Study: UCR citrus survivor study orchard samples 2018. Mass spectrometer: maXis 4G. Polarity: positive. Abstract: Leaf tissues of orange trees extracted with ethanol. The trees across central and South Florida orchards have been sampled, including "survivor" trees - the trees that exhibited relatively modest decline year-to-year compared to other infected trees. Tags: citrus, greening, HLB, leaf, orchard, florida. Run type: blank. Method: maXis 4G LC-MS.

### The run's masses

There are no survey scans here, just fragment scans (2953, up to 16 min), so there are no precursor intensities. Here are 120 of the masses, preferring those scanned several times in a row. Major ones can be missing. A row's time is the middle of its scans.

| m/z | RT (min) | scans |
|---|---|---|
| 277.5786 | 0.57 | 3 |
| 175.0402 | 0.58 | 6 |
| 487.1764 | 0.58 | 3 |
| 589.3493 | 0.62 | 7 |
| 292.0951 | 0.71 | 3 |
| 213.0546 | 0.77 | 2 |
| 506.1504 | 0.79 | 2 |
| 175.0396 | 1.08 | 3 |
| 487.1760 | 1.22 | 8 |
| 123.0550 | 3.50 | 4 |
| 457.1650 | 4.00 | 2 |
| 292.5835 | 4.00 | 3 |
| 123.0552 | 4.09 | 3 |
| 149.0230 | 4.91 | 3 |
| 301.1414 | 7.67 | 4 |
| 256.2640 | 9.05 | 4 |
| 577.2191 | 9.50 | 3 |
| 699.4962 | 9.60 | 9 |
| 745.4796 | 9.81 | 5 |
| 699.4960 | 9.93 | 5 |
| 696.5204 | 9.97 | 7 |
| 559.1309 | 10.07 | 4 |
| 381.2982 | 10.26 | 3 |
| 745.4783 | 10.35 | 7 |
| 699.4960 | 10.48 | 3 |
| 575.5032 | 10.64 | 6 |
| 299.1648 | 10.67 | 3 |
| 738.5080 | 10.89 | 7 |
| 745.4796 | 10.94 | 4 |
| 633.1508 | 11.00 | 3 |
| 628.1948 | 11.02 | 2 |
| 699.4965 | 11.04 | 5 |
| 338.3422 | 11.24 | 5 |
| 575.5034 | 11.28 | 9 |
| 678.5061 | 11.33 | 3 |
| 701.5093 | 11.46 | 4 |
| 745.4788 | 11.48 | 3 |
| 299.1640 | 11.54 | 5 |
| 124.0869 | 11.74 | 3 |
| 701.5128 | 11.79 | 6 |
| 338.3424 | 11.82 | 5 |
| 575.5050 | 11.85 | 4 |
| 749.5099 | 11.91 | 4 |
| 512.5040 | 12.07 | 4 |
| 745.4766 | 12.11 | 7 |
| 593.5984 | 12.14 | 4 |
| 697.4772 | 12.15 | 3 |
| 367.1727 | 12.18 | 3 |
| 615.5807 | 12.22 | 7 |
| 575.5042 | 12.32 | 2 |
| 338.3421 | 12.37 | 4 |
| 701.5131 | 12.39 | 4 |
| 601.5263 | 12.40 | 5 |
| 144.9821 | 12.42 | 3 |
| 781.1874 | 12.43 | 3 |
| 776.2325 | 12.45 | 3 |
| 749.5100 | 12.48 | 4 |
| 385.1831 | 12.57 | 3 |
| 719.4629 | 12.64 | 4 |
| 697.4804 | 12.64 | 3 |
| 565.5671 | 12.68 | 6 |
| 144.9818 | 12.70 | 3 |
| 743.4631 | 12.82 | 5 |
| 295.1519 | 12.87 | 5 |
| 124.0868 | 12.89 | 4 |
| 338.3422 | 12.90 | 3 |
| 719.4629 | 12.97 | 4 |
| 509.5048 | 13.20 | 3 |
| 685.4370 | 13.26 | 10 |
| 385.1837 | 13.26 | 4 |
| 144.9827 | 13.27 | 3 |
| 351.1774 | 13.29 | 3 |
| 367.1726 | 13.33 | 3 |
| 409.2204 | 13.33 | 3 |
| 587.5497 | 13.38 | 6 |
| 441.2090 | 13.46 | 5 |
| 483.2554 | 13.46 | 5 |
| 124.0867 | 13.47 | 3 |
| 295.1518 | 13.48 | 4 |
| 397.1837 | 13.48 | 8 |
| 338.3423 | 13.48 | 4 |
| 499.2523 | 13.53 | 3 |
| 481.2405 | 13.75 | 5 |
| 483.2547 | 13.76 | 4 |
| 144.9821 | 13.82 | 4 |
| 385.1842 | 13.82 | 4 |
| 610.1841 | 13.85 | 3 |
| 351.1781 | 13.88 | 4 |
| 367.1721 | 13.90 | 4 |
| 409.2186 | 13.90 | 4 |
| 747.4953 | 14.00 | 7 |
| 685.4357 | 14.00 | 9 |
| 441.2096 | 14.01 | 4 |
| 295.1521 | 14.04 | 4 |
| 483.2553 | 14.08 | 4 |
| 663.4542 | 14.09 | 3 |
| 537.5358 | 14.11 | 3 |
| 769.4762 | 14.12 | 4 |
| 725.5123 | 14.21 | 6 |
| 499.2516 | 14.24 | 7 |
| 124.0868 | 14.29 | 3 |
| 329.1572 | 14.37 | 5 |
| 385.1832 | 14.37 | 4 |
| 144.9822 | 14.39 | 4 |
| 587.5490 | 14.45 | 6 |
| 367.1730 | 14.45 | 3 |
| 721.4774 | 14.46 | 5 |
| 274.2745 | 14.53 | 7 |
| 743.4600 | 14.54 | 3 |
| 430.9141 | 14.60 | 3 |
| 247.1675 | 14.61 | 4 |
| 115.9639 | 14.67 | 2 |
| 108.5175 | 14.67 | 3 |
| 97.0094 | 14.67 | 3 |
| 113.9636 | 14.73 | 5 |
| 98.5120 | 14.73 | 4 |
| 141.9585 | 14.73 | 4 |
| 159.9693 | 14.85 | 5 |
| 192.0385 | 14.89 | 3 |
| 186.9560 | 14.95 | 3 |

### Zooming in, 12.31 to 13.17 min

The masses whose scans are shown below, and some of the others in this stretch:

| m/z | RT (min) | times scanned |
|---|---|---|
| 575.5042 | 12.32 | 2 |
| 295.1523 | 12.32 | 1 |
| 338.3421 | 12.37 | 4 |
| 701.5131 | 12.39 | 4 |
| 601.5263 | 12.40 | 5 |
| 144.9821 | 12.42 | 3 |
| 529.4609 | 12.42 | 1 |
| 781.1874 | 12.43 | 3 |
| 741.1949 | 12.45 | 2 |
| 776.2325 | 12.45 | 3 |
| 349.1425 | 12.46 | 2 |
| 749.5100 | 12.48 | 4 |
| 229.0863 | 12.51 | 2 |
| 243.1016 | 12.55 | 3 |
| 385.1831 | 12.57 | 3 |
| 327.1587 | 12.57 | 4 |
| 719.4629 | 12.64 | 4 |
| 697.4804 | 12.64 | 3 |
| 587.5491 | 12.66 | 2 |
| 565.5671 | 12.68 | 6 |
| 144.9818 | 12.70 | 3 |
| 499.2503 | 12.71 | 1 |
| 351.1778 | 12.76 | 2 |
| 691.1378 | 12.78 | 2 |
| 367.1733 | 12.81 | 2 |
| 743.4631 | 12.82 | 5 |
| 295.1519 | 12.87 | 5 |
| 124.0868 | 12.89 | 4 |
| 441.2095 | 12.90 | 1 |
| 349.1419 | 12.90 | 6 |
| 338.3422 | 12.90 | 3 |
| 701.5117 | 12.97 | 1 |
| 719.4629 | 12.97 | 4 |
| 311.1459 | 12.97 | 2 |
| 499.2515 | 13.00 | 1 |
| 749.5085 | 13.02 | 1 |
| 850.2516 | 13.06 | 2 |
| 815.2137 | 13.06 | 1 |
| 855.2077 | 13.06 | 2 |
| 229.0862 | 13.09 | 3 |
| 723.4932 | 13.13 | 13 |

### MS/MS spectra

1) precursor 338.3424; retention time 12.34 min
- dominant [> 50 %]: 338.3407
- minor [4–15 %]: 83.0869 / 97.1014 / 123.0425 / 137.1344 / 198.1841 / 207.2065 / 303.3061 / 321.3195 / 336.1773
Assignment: Best ion formula, uncertain: C22H44NO+.

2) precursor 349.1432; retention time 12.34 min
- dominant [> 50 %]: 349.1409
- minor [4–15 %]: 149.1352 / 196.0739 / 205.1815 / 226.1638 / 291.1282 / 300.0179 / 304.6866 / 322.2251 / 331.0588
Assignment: Best ion formula, uncertain: C20H22NaO4+. This ion alone may not settle the call.

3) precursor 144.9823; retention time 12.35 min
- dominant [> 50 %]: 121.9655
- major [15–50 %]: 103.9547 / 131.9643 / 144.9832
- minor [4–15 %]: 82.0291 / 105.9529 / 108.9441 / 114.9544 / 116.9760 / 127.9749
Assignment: Likely inorganic or metal-containing ion.

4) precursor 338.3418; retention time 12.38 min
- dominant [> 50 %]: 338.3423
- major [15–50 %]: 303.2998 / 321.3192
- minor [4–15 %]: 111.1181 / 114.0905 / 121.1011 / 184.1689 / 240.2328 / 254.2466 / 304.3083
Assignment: Best ion formula, uncertain: C22H44NO+.

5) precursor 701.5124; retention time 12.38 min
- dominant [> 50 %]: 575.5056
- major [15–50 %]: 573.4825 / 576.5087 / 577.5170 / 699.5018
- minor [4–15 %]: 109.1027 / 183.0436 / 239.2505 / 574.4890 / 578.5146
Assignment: Likely formula C39H73O8P ([M+H]+, ion C39H74O8P+).
Peak assignments:
577.5170 C37H69O4+ (C2H5O4P lost)
575.5056 C37H67O4+ (C2H7O4P lost)
183.0436 C12H7O2+
Possible structures for C39H73O8P [M+H]+ (probability):
1-palmitoyl-2-linoleoyl-glycero-3-phosphoethanol, CCCCCC=CCC=CCCCCCCCC(=O)OC(COC(=O)CCCCCCCCCCCCCCC)COP(=O)(O)OCC 0.19
CCCCCCC=CCC=CCCCCCCCC(=O)OC(COC(=O)CCCCCCCCCCCCCC)COP(=O)(O)OCC 0.12
CCCCCC=CCC=CCCCCCCCCCCCC(=O)OC(COC(=O)CCCCCCCCCCC)COP(=O)(O)OCC 0.05
CCCCCC=CCC=CCCCCCCCCCC(=O)OC(COC(=O)CCCCCCCCCCCCC)COP(=O)(O)OCC 0.05
CCCCCCCC=CCCCCCCCC(=O)OCC(COP(=O)(O)OCC)OC(=O)CCCCCCCC=CCCCCCCC 0.04
something else 0.55

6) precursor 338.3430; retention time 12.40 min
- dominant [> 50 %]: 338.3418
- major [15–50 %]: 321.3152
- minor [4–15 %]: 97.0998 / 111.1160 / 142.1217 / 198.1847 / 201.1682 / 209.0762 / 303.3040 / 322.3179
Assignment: Best ion formula, uncertain: C22H44NO+. A better scan would help confirm this.

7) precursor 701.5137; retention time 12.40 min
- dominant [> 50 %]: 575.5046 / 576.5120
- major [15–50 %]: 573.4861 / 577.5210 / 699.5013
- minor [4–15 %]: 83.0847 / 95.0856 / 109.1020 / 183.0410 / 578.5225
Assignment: [M+H]+ of C39H73O8P; probably 1-palmitoyl-2-linoleoyl-glycero-3-phosphoethanol, CCCCCC=CCC=CCCCCCCCC(=O)OC(COC(=O)CCCCCCCCCCCCCCC)COP(=O)(O)OCC or a near isomer. Likely class: Glycerophospholipids.
Peak assignments:
577.5210 C37H69O4+ (C2H5O4P lost)
576.5120 C37H68O4+•
575.5046 C37H67O4+ (C2H7O4P lost)
573.4861 C37H65O4+
183.0410 C5H12O5P+
109.1020 C8H13+
95.0856 C7H11+
83.0847 C6H11+
Possible structures for C39H73O8P [M+H]+ (probability):
1-palmitoyl-2-linoleoyl-glycero-3-phosphoethanol, CCCCCC=CCC=CCCCCCCCC(=O)OC(COC(=O)CCCCCCCCCCCCCCC)COP(=O)(O)OCC 0.21
CCCCCC=CCC=CCCCCCCCCCC(=O)OC(COC(=O)CCCCCCCCCCCCC)COP(=O)(O)OCC 0.09
CCCCCCC=CCC=CCCCCCCCCCC(=O)OC(COC(=O)CCCCCCCCCCCC)COP(=O)(O)OCC 0.04
CCCCCC=CCC=CCCCCCCCCCCCC(=O)OC(COC(=O)CCCCCCCCCCC)COP(=O)(O)OCC 0.03
CCCCCCCC=CCCCCCCCC(=O)OCC(COP(=O)(O)OCC)OC(=O)CCCCCCCC=CCCCCCCC 0.03
something else 0.60

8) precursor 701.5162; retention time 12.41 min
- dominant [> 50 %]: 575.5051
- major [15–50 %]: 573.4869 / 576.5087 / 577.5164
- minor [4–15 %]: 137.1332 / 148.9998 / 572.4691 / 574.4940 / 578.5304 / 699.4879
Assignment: [M+H]+ of C39H73O8P; a weak lead is 1-palmitoyl-2-linoleoyl-glycero-3-phosphoethanol, CCCCCC=CCC=CCCCCCCCC(=O)OC(COC(=O)CCCCCCCCCCCCCCC)COP(=O)(O)OCC or something close to it.
Peak assignments:
577.5164 C37H69O4+ (C2H5O4P lost)
575.5051 C37H67O4+ (C2H7O4P lost)
574.4940 C37H66O4+•
573.4869 C37H65O4+
148.9998 C4H6O4P+
137.1332 C10H17+

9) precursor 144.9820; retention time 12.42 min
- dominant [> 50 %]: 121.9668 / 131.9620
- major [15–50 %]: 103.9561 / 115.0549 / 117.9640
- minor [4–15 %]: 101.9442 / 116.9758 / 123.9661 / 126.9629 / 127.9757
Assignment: Reads as iron adduct ion (FeC3H7NO2+).

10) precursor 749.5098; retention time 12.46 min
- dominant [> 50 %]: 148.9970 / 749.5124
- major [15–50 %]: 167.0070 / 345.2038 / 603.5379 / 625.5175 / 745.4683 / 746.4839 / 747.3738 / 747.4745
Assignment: Best ion formula, uncertain: C41H75NaO8P+.
Peak assignments:
749.5124 precursor
625.5175 C39H70NaO4+ (C2H5O4P lost)
167.0070 C2H9NaO5P+
148.9970 C2H7NaO4P+
Possible structures for C41H75O8P [M+Na]+ (probability):
CCCCCC=CCC=CCC=CCCCCCCC(=O)OC(COC(=O)CCCCCCCCCCCCCCC)COP(=O)(O)OCC 0.13
CCCCCC=CCC=CCCCCCCCC(=O)OC(COC(=O)CCCCCCCC=CCCCCCCCC)COP(=O)(O)OCC 0.10
CCCCCCC=CCC=CCCCCCCCCCC(=O)OC(COC(=O)CCCCCCCC=CCCCCCC)COP(=O)(O)OC 0.04
something else 0.73

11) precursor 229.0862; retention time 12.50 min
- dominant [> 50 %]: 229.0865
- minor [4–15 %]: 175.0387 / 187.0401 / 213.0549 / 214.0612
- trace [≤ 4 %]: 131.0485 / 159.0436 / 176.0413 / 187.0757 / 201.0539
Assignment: Likely formula C14H12O3 ([M+H]+, ion C14H13O3+).
Peak assignments:
229.0865 precursor
214.0612 C13H10O3+•
213.0549 C13H9O3+ (CH4 lost)
201.0539 C12H9O3+ (C2H4 lost)
187.0757 C12H11O2+ (C2H2O lost)
175.0387 C10H7O3+ (C4H6 lost)
159.0436 C10H7O2+ (C4H6O lost)
131.0485 C9H7O+ (C5H6O2 lost)
Possible structures for C14H12O3 [M+H]+ (probability):
Seselin, CC1(C)C=Cc2c(ccc3ccc(=O)oc23)O1 0.19
Xanthyletin, CC1(C)C=Cc2cc3ccc(=O)oc3cc2O1 0.11
something else 0.70

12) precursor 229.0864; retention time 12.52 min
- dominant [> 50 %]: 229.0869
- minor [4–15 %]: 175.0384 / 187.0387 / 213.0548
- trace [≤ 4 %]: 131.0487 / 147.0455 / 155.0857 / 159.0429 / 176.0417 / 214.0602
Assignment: Likely formula C14H12O3 ([M+H]+, ion C14H13O3+).
Peak assignments:
229.0869 precursor
213.0548 C13H9O3+ (CH4 lost)
187.0387 C11H7O3+ (C3H6 lost)
175.0384 C10H7O3+ (C4H6 lost)
155.0857 C12H11+ (C2H2O3 lost)
131.0487 C9H7O+ (C5H6O2 lost)
Possible structures for C14H12O3 [M+H]+ (probability):
Seselin, CC1(C)C=Cc2c(ccc3ccc(=O)oc23)O1 0.19
Xanthyletin, CC1(C)C=Cc2cc3ccc(=O)oc3cc2O1 0.11
something else 0.70

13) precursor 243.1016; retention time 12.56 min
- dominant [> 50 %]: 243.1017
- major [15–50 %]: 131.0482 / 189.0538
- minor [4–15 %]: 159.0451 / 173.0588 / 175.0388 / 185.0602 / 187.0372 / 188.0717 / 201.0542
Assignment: Composition C15H15O3+; not identified further.
Peak assignments:
243.1017 precursor
201.0542 C12H9O3+ (C3H6 lost)
189.0538 C11H9O3+ (C4H6 lost)
185.0602 C12H9O2+ (C3H6O lost)
175.0388 C10H7O3+ (C5H8 lost)
173.0588 C11H9O2+ (C4H6O lost)
131.0482 C9H7O+ (C6H8O2 lost)

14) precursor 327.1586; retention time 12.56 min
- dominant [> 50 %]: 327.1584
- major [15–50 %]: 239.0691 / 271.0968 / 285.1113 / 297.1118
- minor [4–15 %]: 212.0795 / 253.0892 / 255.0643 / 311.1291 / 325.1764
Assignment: Likely formula C20H22O4 ([M+H]+, ion C20H23O4+).
Peak assignments:
327.1584 precursor
311.1291 C19H19O4+ (CH4 lost)
297.1118 C18H17O4+ (C2H6 lost)
285.1113 C17H17O4+ (C3H6 lost)
271.0968 C16H15O4+ (C4H8 lost)
255.0643 C15H11O4+ (C5H12 lost)
239.0691 C15H11O3+ (C5H12O lost)
Possible structures for C20H22O4 [M+H]+ (probability):
Dentatin, C=CC(C)(C)c1c2c(c(OC)c3ccc(=O)oc13)C=CC(C)(C)O2 0.29
C=CC(C)(C)c1c(OC)c2c(c3ccc(=O)oc13)OC(C)(C)C=C2 0.17
something else 0.54

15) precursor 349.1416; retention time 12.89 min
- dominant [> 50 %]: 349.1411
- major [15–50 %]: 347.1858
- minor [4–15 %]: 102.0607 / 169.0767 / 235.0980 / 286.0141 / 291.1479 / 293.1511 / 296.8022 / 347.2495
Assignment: Best ion formula, uncertain: C20H22NaO4+. A better scan would help confirm this.

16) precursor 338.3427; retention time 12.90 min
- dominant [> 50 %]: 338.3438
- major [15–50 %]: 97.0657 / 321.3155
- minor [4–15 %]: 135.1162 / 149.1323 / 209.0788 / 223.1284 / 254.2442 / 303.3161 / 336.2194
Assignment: Mass differences fit NH3 to 321.3155. By mass alone: 135.1162 C10H15+. No formula scored well. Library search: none.

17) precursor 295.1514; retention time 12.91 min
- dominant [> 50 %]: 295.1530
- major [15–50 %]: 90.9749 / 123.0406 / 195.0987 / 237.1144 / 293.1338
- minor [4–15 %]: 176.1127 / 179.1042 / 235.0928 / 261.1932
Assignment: Best ion formula, uncertain: C14H24NaO5+. A better scan would help confirm this.

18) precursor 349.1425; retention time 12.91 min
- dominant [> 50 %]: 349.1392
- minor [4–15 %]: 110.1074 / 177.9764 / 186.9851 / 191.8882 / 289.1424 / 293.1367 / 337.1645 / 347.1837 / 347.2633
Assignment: Best ion formula, uncertain: C20H22NaO4+. A better scan would help confirm this.

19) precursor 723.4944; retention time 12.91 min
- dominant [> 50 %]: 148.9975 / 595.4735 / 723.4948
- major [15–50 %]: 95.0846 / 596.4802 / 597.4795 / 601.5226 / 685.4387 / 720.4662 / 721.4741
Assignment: Best ion formula, uncertain: C39H73NaO8P+. A better scan would help confirm this.

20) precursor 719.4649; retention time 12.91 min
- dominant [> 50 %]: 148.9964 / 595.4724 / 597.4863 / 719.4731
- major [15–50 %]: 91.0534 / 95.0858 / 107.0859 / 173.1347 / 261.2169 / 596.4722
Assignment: By mass alone: 107.0859 C8H11+, 95.0858 C7H11+, 91.0534 C7H7+. No formula scored well. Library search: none.

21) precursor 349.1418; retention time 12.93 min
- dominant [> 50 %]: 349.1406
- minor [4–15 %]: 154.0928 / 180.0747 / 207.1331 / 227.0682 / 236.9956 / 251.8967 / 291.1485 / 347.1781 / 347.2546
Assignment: Best ion formula, uncertain: C20H22NaO4+. A better scan would help confirm this.

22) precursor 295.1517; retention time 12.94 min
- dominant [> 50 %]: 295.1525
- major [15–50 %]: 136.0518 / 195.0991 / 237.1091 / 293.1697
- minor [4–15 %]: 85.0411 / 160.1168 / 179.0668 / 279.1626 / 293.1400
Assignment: Best ion formula, uncertain: C14H24NaO5+. A better scan would help confirm this.

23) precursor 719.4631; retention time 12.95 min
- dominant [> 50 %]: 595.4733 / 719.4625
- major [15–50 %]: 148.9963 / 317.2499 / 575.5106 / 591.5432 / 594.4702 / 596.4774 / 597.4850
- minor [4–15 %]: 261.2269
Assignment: No formula scored well. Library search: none.

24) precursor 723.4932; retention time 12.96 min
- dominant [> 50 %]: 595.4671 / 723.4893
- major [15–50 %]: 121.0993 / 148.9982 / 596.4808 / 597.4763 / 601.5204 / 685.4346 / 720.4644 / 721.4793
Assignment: [M+Na]+ of C39H73O8P; probably 1-palmitoyl-2-linoleoyl-glycero-3-phosphoethanol, CCCCCC=CCC=CCCCCCCCC(=O)OC(COC(=O)CCCCCCCCCCCCCCC)COP(=O)(O)OCC or a near isomer. A better scan would help confirm this.
Peak assignments:
723.4893 precursor
148.9982 C2H7NaO4P+
Possible structures for C39H73O8P [M+Na]+ (probability):
1-palmitoyl-2-linoleoyl-glycero-3-phosphoethanol, CCCCCC=CCC=CCCCCCCCC(=O)OC(COC(=O)CCCCCCCCCCCCCCC)COP(=O)(O)OCC 0.06
CCCC=CCC=CCCCCCCCC(=O)OC(COC(=O)CCCCCCCCCCCCCCCCC)COP(=O)(O)OCC 0.03
CCCCCC=CCC=CCCCCCCCCCC(=O)OC(COC(=O)CCCCCCCCCCCCC)COP(=O)(O)OCC 0.03
CCCCC=CCC=CCCCCCCCC(=O)OC(COC(=O)CCCCCCCCCCCCCCCC)COP(=O)(O)OCC 0.03
CCCCCCC=CCC=CCCCCCCCCCC(=O)OC(COC(=O)CCCCCCCCCCCC)COP(=O)(O)OCC 0.03
something else 0.82

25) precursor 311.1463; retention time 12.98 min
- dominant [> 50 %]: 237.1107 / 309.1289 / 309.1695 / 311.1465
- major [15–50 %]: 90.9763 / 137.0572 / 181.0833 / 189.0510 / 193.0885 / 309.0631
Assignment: Best ion formula, uncertain: C14H24NaO6+. A better scan would help confirm this.

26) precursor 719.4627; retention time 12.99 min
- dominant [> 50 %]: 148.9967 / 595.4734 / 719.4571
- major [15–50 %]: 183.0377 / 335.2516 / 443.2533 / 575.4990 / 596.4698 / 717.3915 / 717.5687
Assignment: Best ion formula, uncertain: C39H69NaO8P+. This ion alone may not settle the call.

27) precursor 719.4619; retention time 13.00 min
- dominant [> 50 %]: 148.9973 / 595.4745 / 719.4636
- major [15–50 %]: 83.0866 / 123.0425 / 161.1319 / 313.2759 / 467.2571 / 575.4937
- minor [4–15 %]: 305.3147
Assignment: Best ion formula, uncertain: C39H69NaO8P+. This ion alone may not settle the call.

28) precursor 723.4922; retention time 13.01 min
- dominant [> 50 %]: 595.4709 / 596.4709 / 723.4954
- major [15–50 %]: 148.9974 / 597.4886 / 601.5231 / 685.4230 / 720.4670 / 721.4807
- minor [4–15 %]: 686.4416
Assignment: Best ion formula, uncertain: C39H73NaO8P+. A better scan would help confirm this.
Peak assignments:
723.4954 precursor
148.9974 C2H7NaO4P+
Possible structures for C39H73O8P [M+Na]+ (probability):
1-palmitoyl-2-linoleoyl-glycero-3-phosphoethanol, CCCCCC=CCC=CCCCCCCCC(=O)OC(COC(=O)CCCCCCCCCCCCCCC)COP(=O)(O)OCC 0.13
CCCCCCCC=CCCCCCCCC(=O)OCC(COP(=O)(O)OCC)OC(=O)CCCCCCCC=CCCCCCCC 0.04
CCCC=CCCCCCCCC(=O)OCC(COP(=O)(O)OCC)OC(=O)CCCCCCCCCC=CCCCCCCCCC 0.04
CCCCC=CCCCCCCCC(=O)OCC(COP(=O)(O)OCC)OC(=O)CCCCCCCCCC=CCCCCCCCC 0.04
something else 0.75

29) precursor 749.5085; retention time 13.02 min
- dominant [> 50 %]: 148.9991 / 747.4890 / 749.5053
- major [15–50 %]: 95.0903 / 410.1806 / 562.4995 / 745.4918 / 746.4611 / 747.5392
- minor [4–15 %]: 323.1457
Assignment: A weak lead: PS 32:2, C38H70NO10P, [M+NH4]+.

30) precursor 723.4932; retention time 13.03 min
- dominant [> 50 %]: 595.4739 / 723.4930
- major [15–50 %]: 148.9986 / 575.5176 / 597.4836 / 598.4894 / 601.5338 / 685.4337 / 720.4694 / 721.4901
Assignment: Best ion formula, uncertain: C39H73NaO8P+. A better scan would help confirm this.

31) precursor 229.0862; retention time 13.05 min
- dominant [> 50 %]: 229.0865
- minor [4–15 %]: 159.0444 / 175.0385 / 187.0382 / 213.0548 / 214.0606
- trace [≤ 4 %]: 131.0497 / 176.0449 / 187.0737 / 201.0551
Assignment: Likely formula C14H12O3 ([M+H]+, ion C14H13O3+).
Peak assignments:
229.0865 precursor
213.0548 C13H9O3+ (CH4 lost)
201.0551 C12H9O3+ (C2H4 lost)
187.0382 C11H7O3+ (C3H6 lost)
175.0385 C10H7O3+ (C4H6 lost)
159.0444 C10H7O2+ (C4H6O lost)
131.0497 C9H7O+ (C5H6O2 lost)
Possible structures for C14H12O3 [M+H]+ (probability):
Seselin, CC1(C)C=Cc2c(ccc3ccc(=O)oc23)O1 0.19
Xanthyletin, CC1(C)C=Cc2cc3ccc(=O)oc3cc2O1 0.11
something else 0.70

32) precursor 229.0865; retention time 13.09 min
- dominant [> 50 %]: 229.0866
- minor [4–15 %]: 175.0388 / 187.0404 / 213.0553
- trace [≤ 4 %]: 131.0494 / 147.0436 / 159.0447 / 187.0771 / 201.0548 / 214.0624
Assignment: Likely formula C14H12O3 ([M+H]+, ion C14H13O3+).
Peak assignments:
229.0866 precursor
214.0624 C13H10O3+•
213.0553 C13H9O3+ (CH4 lost)
201.0548 C12H9O3+ (C2H4 lost)
175.0388 C10H7O3+ (C4H6 lost)
159.0447 C10H7O2+ (C4H6O lost)
147.0436 C9H7O2+ (C5H6O lost)
131.0494 C9H7O+ (C5H6O2 lost)
Possible structures for C14H12O3 [M+H]+ (probability):
Seselin, CC1(C)C=Cc2c(ccc3ccc(=O)oc23)O1 0.19
Xanthyletin, CC1(C)C=Cc2cc3ccc(=O)oc3cc2O1 0.11
something else 0.70

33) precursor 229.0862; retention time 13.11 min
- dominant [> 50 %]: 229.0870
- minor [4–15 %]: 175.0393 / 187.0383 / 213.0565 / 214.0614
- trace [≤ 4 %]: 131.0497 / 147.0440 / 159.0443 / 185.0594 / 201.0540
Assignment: Likely formula C14H12O3 ([M+H]+, ion C14H13O3+).
Peak assignments:
229.0870 precursor
214.0614 C13H10O3+•
201.0540 C12H9O3+ (C2H4 lost)
187.0383 C11H7O3+ (C3H6 lost)
185.0594 C12H9O2+ (C2H4O lost)
175.0393 C10H7O3+ (C4H6 lost)
159.0443 C10H7O2+ (C4H6O lost)
147.0440 C9H7O2+ (C5H6O lost)
131.0497 C9H7O+ (C5H6O2 lost)
Possible structures for C14H12O3 [M+H]+ (probability):
Seselin, CC1(C)C=Cc2c(ccc3ccc(=O)oc23)O1 0.19
Xanthyletin, CC1(C)C=Cc2cc3ccc(=O)oc3cc2O1 0.11
something else 0.70

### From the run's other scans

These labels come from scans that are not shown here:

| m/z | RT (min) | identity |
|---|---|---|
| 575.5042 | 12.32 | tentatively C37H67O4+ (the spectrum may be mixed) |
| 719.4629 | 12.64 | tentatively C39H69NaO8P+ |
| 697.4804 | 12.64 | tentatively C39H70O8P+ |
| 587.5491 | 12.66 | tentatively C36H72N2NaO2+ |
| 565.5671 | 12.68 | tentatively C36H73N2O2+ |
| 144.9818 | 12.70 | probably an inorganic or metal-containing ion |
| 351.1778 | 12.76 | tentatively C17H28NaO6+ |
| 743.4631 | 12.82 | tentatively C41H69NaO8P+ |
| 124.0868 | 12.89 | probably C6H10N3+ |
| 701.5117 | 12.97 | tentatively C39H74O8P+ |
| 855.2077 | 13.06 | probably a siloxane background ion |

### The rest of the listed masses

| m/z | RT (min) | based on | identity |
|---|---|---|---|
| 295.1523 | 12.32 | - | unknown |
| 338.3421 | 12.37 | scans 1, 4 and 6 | tentatively C22H44NO+ |
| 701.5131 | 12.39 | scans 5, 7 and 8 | likely 1-palmitoyl-2-linoleoyl-glycero-3-phosphoethanol or an isomer, C39H73O8P [M+H]+ |
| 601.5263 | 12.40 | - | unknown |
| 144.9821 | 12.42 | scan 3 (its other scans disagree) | probably an inorganic or metal-containing ion |
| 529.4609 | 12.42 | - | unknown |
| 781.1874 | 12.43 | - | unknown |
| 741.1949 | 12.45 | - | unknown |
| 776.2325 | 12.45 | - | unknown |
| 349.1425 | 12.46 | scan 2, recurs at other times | tentatively C20H22NaO4+ (perhaps background, or a peak's tail) |
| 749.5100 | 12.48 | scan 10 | tentatively C41H75NaO8P+ |
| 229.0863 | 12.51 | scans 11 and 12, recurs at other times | probably C14H12O3 [M+H]+ (perhaps background, or a peak's tail) |
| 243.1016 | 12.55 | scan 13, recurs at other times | C15H15O3+ (perhaps background, or a peak's tail) |
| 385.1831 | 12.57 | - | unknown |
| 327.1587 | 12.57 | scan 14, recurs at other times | probably C20H22O4 [M+H]+ (perhaps background, or a peak's tail) |
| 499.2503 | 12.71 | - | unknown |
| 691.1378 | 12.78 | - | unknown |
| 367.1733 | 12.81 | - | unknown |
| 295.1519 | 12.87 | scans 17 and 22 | tentatively C14H24NaO5+ |
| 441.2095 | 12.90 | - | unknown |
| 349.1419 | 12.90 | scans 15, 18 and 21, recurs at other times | tentatively C20H22NaO4+ (perhaps background, or a peak's tail) |
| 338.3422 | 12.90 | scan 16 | unknown |
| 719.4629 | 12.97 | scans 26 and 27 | tentatively C39H69NaO8P+ |
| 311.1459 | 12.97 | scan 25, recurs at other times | tentatively C14H24NaO6+ (perhaps background, or a peak's tail) |
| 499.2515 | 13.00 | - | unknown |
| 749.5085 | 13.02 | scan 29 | tentatively PS 32:2, C38H70NO10P [M+NH4]+ |
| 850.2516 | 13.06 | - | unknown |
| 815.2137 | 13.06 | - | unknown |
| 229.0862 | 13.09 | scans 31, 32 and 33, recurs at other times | probably C14H12O3 [M+H]+ (perhaps background, or a peak's tail) |
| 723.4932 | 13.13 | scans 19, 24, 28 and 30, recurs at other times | likely 1-palmitoyl-2-linoleoyl-glycero-3-phosphoethanol or an isomer, C39H73O8P [M+Na]+ (perhaps background, or a peak's tail) |